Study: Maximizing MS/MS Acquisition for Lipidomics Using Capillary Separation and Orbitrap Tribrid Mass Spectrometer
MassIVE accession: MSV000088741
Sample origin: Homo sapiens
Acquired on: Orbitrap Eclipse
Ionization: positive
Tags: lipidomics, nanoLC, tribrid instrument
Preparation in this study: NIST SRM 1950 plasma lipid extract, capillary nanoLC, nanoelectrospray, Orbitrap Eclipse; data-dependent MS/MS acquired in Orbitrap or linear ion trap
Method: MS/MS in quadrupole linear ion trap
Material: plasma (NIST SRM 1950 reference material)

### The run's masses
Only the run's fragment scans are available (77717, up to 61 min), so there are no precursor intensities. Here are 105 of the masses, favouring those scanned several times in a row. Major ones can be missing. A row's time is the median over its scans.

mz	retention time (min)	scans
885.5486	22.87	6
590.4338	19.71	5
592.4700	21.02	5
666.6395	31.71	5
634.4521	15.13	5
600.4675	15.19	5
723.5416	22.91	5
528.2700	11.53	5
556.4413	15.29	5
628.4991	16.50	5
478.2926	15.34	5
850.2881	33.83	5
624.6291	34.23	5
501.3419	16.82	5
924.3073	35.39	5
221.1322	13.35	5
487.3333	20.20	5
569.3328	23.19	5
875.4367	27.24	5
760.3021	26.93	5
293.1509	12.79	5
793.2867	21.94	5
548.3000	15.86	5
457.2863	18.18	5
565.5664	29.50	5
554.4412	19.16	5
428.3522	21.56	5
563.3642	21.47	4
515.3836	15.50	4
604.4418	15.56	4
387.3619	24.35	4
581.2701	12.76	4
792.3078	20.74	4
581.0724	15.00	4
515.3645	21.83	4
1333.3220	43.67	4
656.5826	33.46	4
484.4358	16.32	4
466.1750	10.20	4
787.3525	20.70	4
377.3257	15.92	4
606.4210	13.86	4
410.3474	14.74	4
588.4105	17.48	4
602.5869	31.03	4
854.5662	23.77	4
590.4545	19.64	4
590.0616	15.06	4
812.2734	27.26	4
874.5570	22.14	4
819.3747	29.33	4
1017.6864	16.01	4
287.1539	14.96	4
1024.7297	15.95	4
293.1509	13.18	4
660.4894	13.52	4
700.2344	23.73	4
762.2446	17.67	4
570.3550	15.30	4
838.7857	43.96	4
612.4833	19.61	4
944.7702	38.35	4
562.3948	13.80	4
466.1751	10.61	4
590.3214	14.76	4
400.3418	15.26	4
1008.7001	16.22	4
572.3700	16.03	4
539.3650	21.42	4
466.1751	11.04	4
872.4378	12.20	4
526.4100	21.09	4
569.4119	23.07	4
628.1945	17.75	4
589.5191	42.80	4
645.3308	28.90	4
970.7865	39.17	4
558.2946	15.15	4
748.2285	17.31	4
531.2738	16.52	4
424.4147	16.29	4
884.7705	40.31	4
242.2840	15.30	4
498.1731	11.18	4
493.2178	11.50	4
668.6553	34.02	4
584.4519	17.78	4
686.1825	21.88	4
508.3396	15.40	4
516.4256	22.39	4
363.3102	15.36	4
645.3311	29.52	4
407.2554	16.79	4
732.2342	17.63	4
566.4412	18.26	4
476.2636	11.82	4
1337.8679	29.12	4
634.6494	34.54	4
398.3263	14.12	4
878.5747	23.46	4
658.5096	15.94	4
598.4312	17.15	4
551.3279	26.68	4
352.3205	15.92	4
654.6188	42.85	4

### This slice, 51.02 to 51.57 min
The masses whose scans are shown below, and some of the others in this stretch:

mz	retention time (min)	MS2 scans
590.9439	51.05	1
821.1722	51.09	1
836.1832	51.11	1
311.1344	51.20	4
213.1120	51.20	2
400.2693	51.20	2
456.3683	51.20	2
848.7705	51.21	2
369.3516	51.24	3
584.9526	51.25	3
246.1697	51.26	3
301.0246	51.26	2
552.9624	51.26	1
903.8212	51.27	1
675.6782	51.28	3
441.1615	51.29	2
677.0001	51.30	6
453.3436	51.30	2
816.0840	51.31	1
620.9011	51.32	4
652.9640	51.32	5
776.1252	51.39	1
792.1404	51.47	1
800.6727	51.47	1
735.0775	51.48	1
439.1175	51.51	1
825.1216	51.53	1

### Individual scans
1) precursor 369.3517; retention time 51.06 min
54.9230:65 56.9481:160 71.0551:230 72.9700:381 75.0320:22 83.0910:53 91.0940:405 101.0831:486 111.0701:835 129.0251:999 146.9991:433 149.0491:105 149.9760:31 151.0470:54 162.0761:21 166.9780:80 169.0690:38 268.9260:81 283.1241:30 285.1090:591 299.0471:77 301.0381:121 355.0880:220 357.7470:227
Ion formula probably C27H45+. May be an in-source fragment. Some main peaks are unassigned, so the spectrum may be mixed.

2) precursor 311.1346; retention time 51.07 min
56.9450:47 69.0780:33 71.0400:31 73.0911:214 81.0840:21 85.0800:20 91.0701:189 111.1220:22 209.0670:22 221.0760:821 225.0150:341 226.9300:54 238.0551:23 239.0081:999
Likely siloxane background ion. This scan alone may not settle the call. Estimated probability 0.93.

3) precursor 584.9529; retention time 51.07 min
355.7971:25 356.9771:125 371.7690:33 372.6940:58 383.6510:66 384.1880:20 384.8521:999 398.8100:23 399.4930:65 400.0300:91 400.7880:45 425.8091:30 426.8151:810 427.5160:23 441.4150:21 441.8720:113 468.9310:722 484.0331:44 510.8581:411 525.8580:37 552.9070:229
Likely inorganic or metal-containing ion. Estimated probability 0.65.

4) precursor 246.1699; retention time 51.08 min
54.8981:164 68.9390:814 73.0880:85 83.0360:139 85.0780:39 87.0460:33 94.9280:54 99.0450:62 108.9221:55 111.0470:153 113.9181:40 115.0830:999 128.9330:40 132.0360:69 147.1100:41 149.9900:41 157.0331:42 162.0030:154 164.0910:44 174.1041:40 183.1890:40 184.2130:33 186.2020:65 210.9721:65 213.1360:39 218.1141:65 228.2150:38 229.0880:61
Ion formula probably C12H24NO4+.

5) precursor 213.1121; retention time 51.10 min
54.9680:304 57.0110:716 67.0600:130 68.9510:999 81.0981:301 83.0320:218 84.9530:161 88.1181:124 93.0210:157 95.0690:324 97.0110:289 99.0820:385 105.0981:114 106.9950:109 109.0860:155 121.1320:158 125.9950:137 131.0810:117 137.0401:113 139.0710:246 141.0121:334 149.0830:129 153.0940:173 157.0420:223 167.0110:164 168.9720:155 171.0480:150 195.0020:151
Ion formula probably C11H17O4+. Some main peaks are unassigned, so the spectrum may be mixed.

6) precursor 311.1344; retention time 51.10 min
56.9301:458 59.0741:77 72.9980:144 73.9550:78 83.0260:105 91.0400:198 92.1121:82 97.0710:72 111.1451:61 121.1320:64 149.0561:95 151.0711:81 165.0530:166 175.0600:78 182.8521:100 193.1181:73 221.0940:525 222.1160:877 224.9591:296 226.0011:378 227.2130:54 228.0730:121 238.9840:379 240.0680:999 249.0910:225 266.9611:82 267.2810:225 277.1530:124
Likely siloxane background ion. This scan alone may not settle the call. Estimated probability 0.93.

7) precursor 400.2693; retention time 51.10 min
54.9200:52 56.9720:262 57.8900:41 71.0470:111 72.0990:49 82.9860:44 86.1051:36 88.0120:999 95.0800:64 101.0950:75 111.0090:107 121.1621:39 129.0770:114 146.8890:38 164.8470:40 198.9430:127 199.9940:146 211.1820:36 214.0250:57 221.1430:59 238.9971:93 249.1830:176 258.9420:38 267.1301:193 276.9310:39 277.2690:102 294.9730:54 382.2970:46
Ion formula probably C21H38NO6+. Some main peaks are unassigned, so the spectrum may be mixed.

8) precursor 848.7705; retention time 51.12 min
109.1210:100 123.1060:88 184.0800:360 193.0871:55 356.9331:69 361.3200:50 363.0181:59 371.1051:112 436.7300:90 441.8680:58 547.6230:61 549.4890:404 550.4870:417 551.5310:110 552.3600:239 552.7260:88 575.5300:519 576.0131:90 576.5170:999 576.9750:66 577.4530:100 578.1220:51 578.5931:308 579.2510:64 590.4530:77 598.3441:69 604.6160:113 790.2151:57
Ion formula C53H102NO6+; adduct and structure open.

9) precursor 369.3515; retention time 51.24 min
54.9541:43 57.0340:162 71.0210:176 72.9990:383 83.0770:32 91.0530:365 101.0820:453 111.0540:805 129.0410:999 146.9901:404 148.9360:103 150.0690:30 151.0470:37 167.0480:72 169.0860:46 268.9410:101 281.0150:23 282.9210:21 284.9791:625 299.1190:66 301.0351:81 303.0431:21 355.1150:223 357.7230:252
Ion formula probably C27H45+. May be an in-source fragment. Some main peaks are unassigned, so the spectrum may be mixed.

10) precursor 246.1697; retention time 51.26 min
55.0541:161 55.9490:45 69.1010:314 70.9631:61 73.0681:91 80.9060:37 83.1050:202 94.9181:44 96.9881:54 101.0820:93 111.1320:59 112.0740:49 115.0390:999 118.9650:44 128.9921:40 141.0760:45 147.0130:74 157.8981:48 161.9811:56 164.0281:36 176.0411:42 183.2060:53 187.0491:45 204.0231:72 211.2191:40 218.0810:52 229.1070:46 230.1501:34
Ion formula C12H24NO4+; adduct and structure open. Estimated probability 0.95.
Peak assignments:
  55.0541 = C4H7+ loss of C8H17NO4
  115.0390 = C5H7O3+ loss of C7H17NO

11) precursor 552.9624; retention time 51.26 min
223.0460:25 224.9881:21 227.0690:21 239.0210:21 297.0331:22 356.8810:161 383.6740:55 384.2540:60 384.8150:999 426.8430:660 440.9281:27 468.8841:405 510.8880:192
Likely inorganic or metal-containing ion. Estimated probability 0.65.

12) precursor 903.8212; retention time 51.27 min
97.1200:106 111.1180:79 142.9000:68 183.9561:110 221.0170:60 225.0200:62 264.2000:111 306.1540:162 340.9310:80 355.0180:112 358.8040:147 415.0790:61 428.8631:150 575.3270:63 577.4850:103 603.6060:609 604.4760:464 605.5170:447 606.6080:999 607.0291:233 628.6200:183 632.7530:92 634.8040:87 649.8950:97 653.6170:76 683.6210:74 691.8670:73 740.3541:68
Ion formula probably C57H108NO6+. The selected precursor is its M+1 isotope peak.

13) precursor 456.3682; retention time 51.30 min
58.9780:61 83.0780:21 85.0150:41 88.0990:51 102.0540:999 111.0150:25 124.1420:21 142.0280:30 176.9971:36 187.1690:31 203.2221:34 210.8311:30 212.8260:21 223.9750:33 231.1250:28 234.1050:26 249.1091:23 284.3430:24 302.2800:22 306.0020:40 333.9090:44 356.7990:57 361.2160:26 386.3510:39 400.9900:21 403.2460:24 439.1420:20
Ion formula probably C26H50NO5+. Estimated probability 0.59.
Peak assignments:
  102.0540 = C4H8NO2+

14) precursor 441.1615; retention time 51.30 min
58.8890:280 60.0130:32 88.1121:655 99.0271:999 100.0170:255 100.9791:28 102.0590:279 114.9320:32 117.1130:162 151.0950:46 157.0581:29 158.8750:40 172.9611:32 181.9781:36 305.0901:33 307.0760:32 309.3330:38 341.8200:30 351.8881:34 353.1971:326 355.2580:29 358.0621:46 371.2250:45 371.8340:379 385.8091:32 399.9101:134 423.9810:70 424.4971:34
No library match. No formula scored well.

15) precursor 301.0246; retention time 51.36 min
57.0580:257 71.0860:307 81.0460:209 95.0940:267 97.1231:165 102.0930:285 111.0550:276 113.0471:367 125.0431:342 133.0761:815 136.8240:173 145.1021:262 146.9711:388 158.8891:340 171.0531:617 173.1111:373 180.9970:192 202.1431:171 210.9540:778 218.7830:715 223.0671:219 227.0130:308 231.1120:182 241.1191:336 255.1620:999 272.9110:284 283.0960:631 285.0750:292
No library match. No formula scored well.

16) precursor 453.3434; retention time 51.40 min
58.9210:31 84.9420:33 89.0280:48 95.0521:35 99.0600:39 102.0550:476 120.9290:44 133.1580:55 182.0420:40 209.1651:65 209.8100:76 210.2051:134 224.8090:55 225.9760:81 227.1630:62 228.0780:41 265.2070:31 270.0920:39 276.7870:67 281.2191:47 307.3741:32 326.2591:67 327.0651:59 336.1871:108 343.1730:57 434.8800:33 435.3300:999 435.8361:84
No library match. Ranked ion formulas (unconfirmed): C24H45N4O4+, score 0.63. If right, neutral C24H44N4O4, [M+H]+. Assuming C24H45N4O4+: fragments: 435.3300 C24H43N4O3+, 326.2591 C21H32N3+, 227.1630 C13H23O3+, 209.1651 C12H21N2O+, 102.0550 C4H8NO2+.

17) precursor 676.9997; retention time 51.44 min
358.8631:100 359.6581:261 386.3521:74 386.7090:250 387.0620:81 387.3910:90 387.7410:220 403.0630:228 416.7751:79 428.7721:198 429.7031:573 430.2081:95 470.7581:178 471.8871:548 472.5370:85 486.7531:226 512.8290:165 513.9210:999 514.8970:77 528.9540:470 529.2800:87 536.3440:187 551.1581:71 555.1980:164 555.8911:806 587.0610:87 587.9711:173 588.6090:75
Likely inorganic or metal-containing ion. Estimated probability 0.65.

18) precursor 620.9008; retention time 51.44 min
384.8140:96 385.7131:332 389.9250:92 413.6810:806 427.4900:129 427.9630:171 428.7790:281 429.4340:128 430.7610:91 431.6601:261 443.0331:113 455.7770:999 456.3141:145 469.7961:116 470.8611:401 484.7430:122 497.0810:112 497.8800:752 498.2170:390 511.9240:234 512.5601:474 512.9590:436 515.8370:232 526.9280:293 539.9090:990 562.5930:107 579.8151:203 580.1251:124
Likely inorganic or metal-containing ion. Estimated probability 0.65.

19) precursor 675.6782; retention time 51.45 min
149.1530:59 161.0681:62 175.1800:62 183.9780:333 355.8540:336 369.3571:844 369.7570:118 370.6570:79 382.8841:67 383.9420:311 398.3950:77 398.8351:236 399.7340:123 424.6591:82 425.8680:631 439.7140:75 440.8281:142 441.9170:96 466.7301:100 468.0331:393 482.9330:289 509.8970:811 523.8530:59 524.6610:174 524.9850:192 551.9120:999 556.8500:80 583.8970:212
Likely inorganic or metal-containing ion. Estimated probability 0.65.

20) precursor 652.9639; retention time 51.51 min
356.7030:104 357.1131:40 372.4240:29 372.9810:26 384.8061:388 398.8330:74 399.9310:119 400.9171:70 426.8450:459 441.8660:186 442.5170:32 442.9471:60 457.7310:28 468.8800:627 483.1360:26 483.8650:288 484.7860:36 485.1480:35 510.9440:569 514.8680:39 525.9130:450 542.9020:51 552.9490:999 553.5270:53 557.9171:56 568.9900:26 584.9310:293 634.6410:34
Likely inorganic or metal-containing ion. Estimated probability 0.65.

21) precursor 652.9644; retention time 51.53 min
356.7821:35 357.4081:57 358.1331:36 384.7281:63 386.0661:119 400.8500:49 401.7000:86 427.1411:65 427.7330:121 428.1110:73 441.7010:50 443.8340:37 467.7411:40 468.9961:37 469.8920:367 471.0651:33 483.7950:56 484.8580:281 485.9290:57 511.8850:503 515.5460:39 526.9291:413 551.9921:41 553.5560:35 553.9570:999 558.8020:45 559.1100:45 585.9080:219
Likely inorganic or metal-containing ion. Estimated probability 0.65.

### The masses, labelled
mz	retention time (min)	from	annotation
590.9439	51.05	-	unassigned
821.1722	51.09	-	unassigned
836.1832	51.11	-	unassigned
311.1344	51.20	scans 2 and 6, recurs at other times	probably a siloxane background ion (perhaps background, or a peak's tail)
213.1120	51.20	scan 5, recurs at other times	tentatively C11H17O4+ (the spectrum may be mixed) (perhaps background, or a peak's tail)
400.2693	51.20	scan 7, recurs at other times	tentatively C21H38NO6+ (the spectrum may be mixed) (perhaps background, or a peak's tail)
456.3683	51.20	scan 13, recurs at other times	tentatively C26H50NO5+ (perhaps background, or a peak's tail)
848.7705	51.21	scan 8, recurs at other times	probably C53H102NO6+ (perhaps background, or a peak's tail)
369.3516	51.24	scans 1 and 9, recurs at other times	tentatively C27H45+ (the spectrum may be mixed) (perhaps background, or a peak's tail)
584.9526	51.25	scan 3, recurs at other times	probably an inorganic or metal-containing ion (perhaps background, or a peak's tail)
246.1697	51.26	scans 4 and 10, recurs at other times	tentatively C12H24NO4+ (perhaps background, or a peak's tail)
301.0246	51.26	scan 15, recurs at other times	unassigned (perhaps background, or a peak's tail)
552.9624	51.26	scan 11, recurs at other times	probably an inorganic or metal-containing ion (perhaps background, or a peak's tail)
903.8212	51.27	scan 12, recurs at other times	perhaps an isotope peak of C57H108NO6+ (perhaps background, or a peak's tail)
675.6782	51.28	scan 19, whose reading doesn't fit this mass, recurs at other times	unassigned (perhaps background, or a peak's tail)
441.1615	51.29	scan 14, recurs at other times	unassigned (perhaps background, or a peak's tail)
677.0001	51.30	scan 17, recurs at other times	probably an inorganic or metal-containing ion (perhaps background, or a peak's tail)
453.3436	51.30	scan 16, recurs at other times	unassigned (perhaps background, or a peak's tail)
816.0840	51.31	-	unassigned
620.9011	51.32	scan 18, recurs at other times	probably an inorganic or metal-containing ion (perhaps background, or a peak's tail)
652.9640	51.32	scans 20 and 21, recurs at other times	probably an inorganic or metal-containing ion (perhaps background, or a peak's tail)
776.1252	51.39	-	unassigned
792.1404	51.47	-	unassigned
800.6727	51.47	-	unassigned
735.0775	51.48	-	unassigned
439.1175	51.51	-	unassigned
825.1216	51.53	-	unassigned